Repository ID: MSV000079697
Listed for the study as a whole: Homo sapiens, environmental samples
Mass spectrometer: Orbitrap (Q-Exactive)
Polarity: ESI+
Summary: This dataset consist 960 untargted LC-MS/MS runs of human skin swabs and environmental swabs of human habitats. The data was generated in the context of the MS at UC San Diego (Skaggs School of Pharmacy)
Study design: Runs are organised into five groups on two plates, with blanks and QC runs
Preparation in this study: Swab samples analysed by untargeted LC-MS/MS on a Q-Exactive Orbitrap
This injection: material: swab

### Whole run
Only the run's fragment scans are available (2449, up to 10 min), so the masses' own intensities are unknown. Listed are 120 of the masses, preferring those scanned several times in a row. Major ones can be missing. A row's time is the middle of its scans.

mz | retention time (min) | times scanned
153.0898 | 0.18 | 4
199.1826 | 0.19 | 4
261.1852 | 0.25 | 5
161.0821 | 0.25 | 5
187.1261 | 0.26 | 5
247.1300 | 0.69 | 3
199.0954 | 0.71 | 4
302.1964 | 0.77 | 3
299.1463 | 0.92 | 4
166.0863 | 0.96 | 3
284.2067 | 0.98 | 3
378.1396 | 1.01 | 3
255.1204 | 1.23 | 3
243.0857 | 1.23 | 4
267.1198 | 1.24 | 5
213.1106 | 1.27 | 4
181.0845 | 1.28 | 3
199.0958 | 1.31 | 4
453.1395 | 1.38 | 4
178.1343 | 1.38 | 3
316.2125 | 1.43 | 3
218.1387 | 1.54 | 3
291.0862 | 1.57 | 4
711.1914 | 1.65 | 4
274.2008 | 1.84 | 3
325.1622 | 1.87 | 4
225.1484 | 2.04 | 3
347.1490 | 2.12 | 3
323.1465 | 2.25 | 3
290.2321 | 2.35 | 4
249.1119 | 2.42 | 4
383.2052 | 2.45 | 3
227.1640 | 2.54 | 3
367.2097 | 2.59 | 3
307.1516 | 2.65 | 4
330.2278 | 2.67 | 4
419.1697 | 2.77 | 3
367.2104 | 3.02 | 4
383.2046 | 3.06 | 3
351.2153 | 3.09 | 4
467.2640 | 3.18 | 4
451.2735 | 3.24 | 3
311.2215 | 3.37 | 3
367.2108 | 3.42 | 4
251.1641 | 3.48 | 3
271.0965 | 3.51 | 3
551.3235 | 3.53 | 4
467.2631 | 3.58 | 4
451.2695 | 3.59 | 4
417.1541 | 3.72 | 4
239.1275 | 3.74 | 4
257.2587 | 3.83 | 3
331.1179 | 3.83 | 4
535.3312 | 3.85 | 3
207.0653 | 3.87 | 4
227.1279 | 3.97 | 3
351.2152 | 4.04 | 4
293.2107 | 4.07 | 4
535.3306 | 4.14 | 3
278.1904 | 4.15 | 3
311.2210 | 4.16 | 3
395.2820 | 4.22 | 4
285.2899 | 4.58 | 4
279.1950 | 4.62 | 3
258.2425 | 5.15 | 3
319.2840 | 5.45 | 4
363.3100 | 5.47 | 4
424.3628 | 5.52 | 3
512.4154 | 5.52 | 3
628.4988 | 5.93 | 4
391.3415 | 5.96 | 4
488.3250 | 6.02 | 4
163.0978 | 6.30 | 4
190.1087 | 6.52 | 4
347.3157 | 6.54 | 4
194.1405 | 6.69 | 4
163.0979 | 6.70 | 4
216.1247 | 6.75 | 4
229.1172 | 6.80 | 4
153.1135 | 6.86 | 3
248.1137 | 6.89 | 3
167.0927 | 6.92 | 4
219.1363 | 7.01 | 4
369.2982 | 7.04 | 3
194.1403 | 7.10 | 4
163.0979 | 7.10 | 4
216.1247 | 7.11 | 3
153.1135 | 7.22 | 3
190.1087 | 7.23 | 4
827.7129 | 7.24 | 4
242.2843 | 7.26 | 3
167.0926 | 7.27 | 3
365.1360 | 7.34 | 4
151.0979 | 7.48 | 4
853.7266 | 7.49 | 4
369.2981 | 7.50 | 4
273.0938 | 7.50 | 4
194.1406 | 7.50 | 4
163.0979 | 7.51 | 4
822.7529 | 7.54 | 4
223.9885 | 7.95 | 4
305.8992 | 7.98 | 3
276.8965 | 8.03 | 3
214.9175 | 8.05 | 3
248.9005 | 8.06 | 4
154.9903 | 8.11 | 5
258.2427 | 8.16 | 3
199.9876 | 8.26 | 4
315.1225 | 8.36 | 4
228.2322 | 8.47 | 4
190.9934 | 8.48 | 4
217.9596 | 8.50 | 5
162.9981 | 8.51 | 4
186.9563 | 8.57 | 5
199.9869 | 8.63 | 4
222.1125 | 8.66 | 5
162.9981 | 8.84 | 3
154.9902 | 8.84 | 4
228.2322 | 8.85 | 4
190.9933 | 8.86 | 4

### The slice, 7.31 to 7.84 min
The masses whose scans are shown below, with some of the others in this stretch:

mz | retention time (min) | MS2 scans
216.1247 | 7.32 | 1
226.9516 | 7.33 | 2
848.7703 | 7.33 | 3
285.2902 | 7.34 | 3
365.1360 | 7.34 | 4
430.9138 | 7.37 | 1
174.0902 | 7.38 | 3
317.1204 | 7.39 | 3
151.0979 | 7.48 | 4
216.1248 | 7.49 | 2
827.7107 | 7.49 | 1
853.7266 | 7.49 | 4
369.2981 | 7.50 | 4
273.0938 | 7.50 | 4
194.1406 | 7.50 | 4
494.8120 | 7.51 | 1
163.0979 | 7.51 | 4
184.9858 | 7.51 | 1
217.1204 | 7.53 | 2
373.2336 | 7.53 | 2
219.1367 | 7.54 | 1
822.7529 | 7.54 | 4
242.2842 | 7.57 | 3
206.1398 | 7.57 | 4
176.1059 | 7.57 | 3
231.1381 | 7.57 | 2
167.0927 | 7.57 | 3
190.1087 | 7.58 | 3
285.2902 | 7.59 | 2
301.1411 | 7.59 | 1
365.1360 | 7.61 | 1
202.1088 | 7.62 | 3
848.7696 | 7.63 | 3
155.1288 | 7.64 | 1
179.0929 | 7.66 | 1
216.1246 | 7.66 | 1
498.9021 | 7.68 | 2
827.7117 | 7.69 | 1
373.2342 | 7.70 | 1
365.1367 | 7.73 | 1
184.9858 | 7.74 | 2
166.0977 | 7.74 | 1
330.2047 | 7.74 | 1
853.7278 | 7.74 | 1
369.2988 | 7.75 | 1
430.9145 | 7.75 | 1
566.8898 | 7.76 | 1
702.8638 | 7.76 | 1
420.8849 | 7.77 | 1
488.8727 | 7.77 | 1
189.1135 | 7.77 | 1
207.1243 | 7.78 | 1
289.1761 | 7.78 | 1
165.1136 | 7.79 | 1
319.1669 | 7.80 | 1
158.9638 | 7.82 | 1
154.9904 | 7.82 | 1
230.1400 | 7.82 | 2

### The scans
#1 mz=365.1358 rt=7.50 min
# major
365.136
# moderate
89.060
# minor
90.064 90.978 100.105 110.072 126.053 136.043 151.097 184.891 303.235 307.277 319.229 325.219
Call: Tentative composition C20H22NaO5+. This scan alone may not settle the call.

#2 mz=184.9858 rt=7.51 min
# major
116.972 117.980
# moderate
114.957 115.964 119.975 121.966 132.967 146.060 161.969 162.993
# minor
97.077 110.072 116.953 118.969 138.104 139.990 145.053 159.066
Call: Likely inorganic or metal-containing ion. Confidence 0.80.

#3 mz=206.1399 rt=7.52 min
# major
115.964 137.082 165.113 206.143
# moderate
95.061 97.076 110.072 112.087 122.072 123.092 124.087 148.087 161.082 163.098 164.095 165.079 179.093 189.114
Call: Losses from the precursor: NH3 to 189.114, C2H7N to 161.082. Small ions: 165.113 C8H13N4+, 163.098 C8H11N4+, 148.087 C8H10N3+, 137.082 C6H9N4+, 124.087 C6H10N3+.

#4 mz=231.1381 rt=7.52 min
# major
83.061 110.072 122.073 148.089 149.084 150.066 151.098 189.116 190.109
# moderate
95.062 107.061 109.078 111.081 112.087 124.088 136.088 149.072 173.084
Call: Small ions: 112.087 C5H10N3+, 111.081 C7H11O+, 110.072 C5H8N3+, 83.061 C4H7N2+. Commonly read as 110.072 (histidine immonium), though other structures fit.

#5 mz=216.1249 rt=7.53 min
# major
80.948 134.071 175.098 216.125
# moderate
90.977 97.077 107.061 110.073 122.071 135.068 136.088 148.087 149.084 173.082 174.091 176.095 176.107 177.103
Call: Tentative composition C11H14N5+. This scan alone may not settle the call.

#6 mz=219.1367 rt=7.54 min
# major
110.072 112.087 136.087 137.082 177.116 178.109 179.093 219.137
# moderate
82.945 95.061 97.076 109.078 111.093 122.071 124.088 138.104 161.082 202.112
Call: Possibly a dimer of the ion at 110.072. Small ions: 137.082 C6H9N4+, 136.087 C7H10N3+, 122.071 C6H8N3+, 110.072 C5H8N3+, 97.076 C5H9N2+. Commonly read as 110.072 (histidine immonium), though other structures fit.

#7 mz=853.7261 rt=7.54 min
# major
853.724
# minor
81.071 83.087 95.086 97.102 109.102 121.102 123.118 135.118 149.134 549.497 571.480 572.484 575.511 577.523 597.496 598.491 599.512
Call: Tentative composition C53H98NaO6+. This scan alone may not settle the call.

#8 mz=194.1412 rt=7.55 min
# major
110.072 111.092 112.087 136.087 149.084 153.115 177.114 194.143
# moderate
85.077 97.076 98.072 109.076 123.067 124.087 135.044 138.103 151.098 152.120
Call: Losses from the precursor: C2H7N to 149.084. Small ions: 136.087 C7H10N3+, 112.087 C5H10N3+, 111.092 C6H11N2+, 110.072 C5H8N3+, 85.077 C4H9N2+. Commonly read as 110.072 (histidine immonium), though other structures fit.

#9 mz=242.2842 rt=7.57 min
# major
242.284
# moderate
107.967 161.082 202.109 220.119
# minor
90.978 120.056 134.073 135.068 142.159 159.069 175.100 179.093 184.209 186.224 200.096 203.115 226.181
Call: Tentative composition C16H36N+. Some main peaks are unassigned, so the spectrum may be mixed.

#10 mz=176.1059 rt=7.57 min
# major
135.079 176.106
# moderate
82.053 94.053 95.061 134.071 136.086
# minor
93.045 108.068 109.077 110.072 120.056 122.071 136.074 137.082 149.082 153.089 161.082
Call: Small ions: 137.082 C6H9N4+, 134.071 C7H8N3+, 122.071 C6H8N3+, 120.056 C6H6N3+, 110.072 C5H8N3+.

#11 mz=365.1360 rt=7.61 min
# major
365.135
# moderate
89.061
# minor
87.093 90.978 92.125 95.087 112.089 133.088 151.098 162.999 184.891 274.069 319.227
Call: Tentative composition C20H22NaO5+. This scan alone may not settle the call.

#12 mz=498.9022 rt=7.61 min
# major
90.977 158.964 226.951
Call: Likely salt cluster ion. Confidence 0.96.

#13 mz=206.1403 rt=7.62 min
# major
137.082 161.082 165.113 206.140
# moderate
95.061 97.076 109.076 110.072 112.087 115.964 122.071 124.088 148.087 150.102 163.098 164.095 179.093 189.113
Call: Losses from the precursor: NH3 to 189.113, C2H7N to 161.082. Assigned product ions: 165.113 C8H13N4+, 163.098 C8H11N4+, 161.082 C8H9N4+, 148.087 C8H10N3+, 137.082 C6H9N4+, 112.087 C5H10N3+. Tentative composition C10H16N5+. Confidence 0.68.

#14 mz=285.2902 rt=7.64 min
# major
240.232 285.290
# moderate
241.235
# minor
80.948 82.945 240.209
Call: Losses from the precursor: C2H7N to 240.232. [M+H]+ of C17H36N2O; a weak lead is N-[3-(Dimethylamino)propyl]dodecanamide, CCCCCCCCCCCC(=O)NCCCN(C)C or something close to it. Confidence 0.67.

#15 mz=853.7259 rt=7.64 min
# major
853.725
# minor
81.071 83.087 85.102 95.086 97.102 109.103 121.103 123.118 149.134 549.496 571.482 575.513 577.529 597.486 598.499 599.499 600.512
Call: Tentative composition C53H98NaO6+. This scan alone may not settle the call.

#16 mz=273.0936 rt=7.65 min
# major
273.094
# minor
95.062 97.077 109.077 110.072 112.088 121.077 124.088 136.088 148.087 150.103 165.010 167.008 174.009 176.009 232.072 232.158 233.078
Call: No annotation.

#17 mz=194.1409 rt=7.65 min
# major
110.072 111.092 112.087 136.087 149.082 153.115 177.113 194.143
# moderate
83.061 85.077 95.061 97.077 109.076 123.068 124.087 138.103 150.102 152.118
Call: Losses from the precursor: NH3 to 177.113. Small ions: 149.082 C7H9N4+, 136.087 C7H10N3+, 111.092 C6H11N2+, 97.077 C5H9N2+, 85.077 C4H9N2+.

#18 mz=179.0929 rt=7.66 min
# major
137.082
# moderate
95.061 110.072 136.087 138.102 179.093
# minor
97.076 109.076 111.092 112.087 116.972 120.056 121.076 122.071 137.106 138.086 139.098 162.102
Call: Losses from the precursor: C2H2O to 137.082, HNCO to 136.087. Fragment formulas: 137.082 C6H9N4+, 95.061 C5H7N2+. Ion C8H11N4O+, likely [M+H]+ of C8H10N4O; structure open. Confidence 0.83.

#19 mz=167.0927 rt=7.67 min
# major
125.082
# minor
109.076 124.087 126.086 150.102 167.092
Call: Ion C7H11N4O+, likely [M+H]+ of C7H10N4O; structure open. Confidence 0.95. Class: Organonitrogen compounds.
Possible structures for C7H10N4O [M+H]+ (probability): CC(=O)Nc1nc(C)nc(C)n1 (in silico) (0.06); CC(=O)Nc1nnc(C)c(C)n1 (in silico) (0.05); N-[6-(methylamino)pyrimidin-4-yl]acetamide, CNc1cc(NC(C)=O)ncn1 (0.04); other (0.85)

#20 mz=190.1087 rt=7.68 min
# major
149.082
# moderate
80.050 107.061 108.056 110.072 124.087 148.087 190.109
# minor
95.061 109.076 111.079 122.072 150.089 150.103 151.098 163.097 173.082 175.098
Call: Fragment formulas: 149.082 C7H9N4+, 148.087 C8H10N3+. Composition C9H12N5+; not identified further. Confidence 0.97.

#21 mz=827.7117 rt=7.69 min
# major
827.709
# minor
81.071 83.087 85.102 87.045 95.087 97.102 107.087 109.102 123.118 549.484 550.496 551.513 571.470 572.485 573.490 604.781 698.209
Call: Tentative composition C53H95O6+. This ion alone may not settle the call.

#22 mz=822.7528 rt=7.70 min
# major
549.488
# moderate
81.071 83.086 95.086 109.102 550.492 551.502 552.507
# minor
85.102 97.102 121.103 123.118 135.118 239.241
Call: Assigned product ions: 551.502 C35H67O4+, 549.488 C35H65O4+, 95.086 C7H11+, 81.071 C6H9+. triacylglycerol; TG 48:1; C51H96O6; [M+NH4]+.

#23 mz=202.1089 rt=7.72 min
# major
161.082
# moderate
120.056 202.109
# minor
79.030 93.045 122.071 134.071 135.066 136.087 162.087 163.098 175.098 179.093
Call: Peaks explained: 161.082 C8H9N4+, 134.071 C7H8N3+, 120.056 C6H6N3+. Composition C10H12N5+; not identified further. Confidence 0.99.

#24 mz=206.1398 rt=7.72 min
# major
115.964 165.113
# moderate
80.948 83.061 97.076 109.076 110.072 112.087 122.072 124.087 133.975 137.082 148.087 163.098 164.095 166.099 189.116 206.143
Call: Assigned ions: 165.113 C8H13N4+, 148.087 C8H10N3+. Tentative composition C10H16N5+. Confidence 0.68.

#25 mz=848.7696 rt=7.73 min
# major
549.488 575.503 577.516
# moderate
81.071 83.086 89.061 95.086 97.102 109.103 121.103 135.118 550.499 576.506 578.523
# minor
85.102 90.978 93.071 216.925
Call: Lipid: TG 50:2 (C53H98O6, [M+NH4]+).

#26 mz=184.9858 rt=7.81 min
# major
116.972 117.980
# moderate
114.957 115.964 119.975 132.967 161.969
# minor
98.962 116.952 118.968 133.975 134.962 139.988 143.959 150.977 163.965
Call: Likely inorganic or metal-containing ion. Confidence 0.80.

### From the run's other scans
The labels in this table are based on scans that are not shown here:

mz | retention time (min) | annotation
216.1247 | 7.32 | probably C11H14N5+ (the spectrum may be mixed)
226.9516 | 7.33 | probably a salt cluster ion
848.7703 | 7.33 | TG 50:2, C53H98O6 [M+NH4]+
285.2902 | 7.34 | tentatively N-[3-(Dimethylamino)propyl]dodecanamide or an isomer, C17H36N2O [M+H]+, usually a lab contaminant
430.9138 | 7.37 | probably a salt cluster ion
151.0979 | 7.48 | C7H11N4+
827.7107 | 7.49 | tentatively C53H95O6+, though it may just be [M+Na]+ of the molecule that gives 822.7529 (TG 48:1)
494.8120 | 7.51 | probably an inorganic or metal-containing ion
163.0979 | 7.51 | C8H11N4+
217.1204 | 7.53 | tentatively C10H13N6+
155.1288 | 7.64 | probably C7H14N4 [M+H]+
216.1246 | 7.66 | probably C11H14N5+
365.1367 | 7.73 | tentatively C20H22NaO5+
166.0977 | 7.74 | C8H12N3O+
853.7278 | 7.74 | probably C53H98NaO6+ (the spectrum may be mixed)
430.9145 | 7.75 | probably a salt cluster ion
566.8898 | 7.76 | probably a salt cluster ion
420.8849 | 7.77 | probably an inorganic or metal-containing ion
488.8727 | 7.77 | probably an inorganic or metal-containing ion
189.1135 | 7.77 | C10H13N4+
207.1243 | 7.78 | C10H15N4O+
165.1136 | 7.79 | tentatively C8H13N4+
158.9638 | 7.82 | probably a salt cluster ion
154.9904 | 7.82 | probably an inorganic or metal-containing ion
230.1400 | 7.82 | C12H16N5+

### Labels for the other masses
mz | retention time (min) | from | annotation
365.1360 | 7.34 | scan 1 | tentatively C20H22NaO5+
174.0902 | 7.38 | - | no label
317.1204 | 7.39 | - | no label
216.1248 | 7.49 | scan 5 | tentatively C11H14N5+
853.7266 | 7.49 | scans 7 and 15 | tentatively C53H98NaO6+
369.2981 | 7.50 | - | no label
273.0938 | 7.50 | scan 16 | no label
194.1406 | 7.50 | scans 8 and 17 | no label
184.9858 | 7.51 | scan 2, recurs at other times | probably an inorganic or metal-containing ion (perhaps background, or a peak's tail)
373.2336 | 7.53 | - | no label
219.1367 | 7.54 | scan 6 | no label
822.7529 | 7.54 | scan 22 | TG 48:1, C51H96O6 [M+NH4]+
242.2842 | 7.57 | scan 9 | tentatively C16H36N+ (the spectrum may be mixed)
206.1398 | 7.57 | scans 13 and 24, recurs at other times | tentatively C10H16N5+ (perhaps background, or a peak's tail)
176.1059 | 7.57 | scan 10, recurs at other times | no label (perhaps background, or a peak's tail)
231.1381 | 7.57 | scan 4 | no label
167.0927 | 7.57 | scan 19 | probably C7H10N4O [M+H]+
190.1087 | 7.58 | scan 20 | C9H12N5+
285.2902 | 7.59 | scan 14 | tentatively N-[3-(Dimethylamino)propyl]dodecanamide or an isomer, C17H36N2O [M+H]+, usually a lab contaminant
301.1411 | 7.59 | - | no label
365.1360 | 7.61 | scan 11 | tentatively C20H22NaO5+
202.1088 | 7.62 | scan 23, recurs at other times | C10H12N5+ (perhaps background, or a peak's tail)
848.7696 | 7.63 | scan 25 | TG 50:2, C53H98O6 [M+NH4]+
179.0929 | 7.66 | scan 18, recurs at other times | probably C8H10N4O [M+H]+ (perhaps background, or a peak's tail)
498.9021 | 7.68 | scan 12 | probably a salt cluster ion
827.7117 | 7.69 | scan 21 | tentatively C53H95O6+
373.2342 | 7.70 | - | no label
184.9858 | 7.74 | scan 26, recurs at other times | probably an inorganic or metal-containing ion (perhaps background, or a peak's tail)
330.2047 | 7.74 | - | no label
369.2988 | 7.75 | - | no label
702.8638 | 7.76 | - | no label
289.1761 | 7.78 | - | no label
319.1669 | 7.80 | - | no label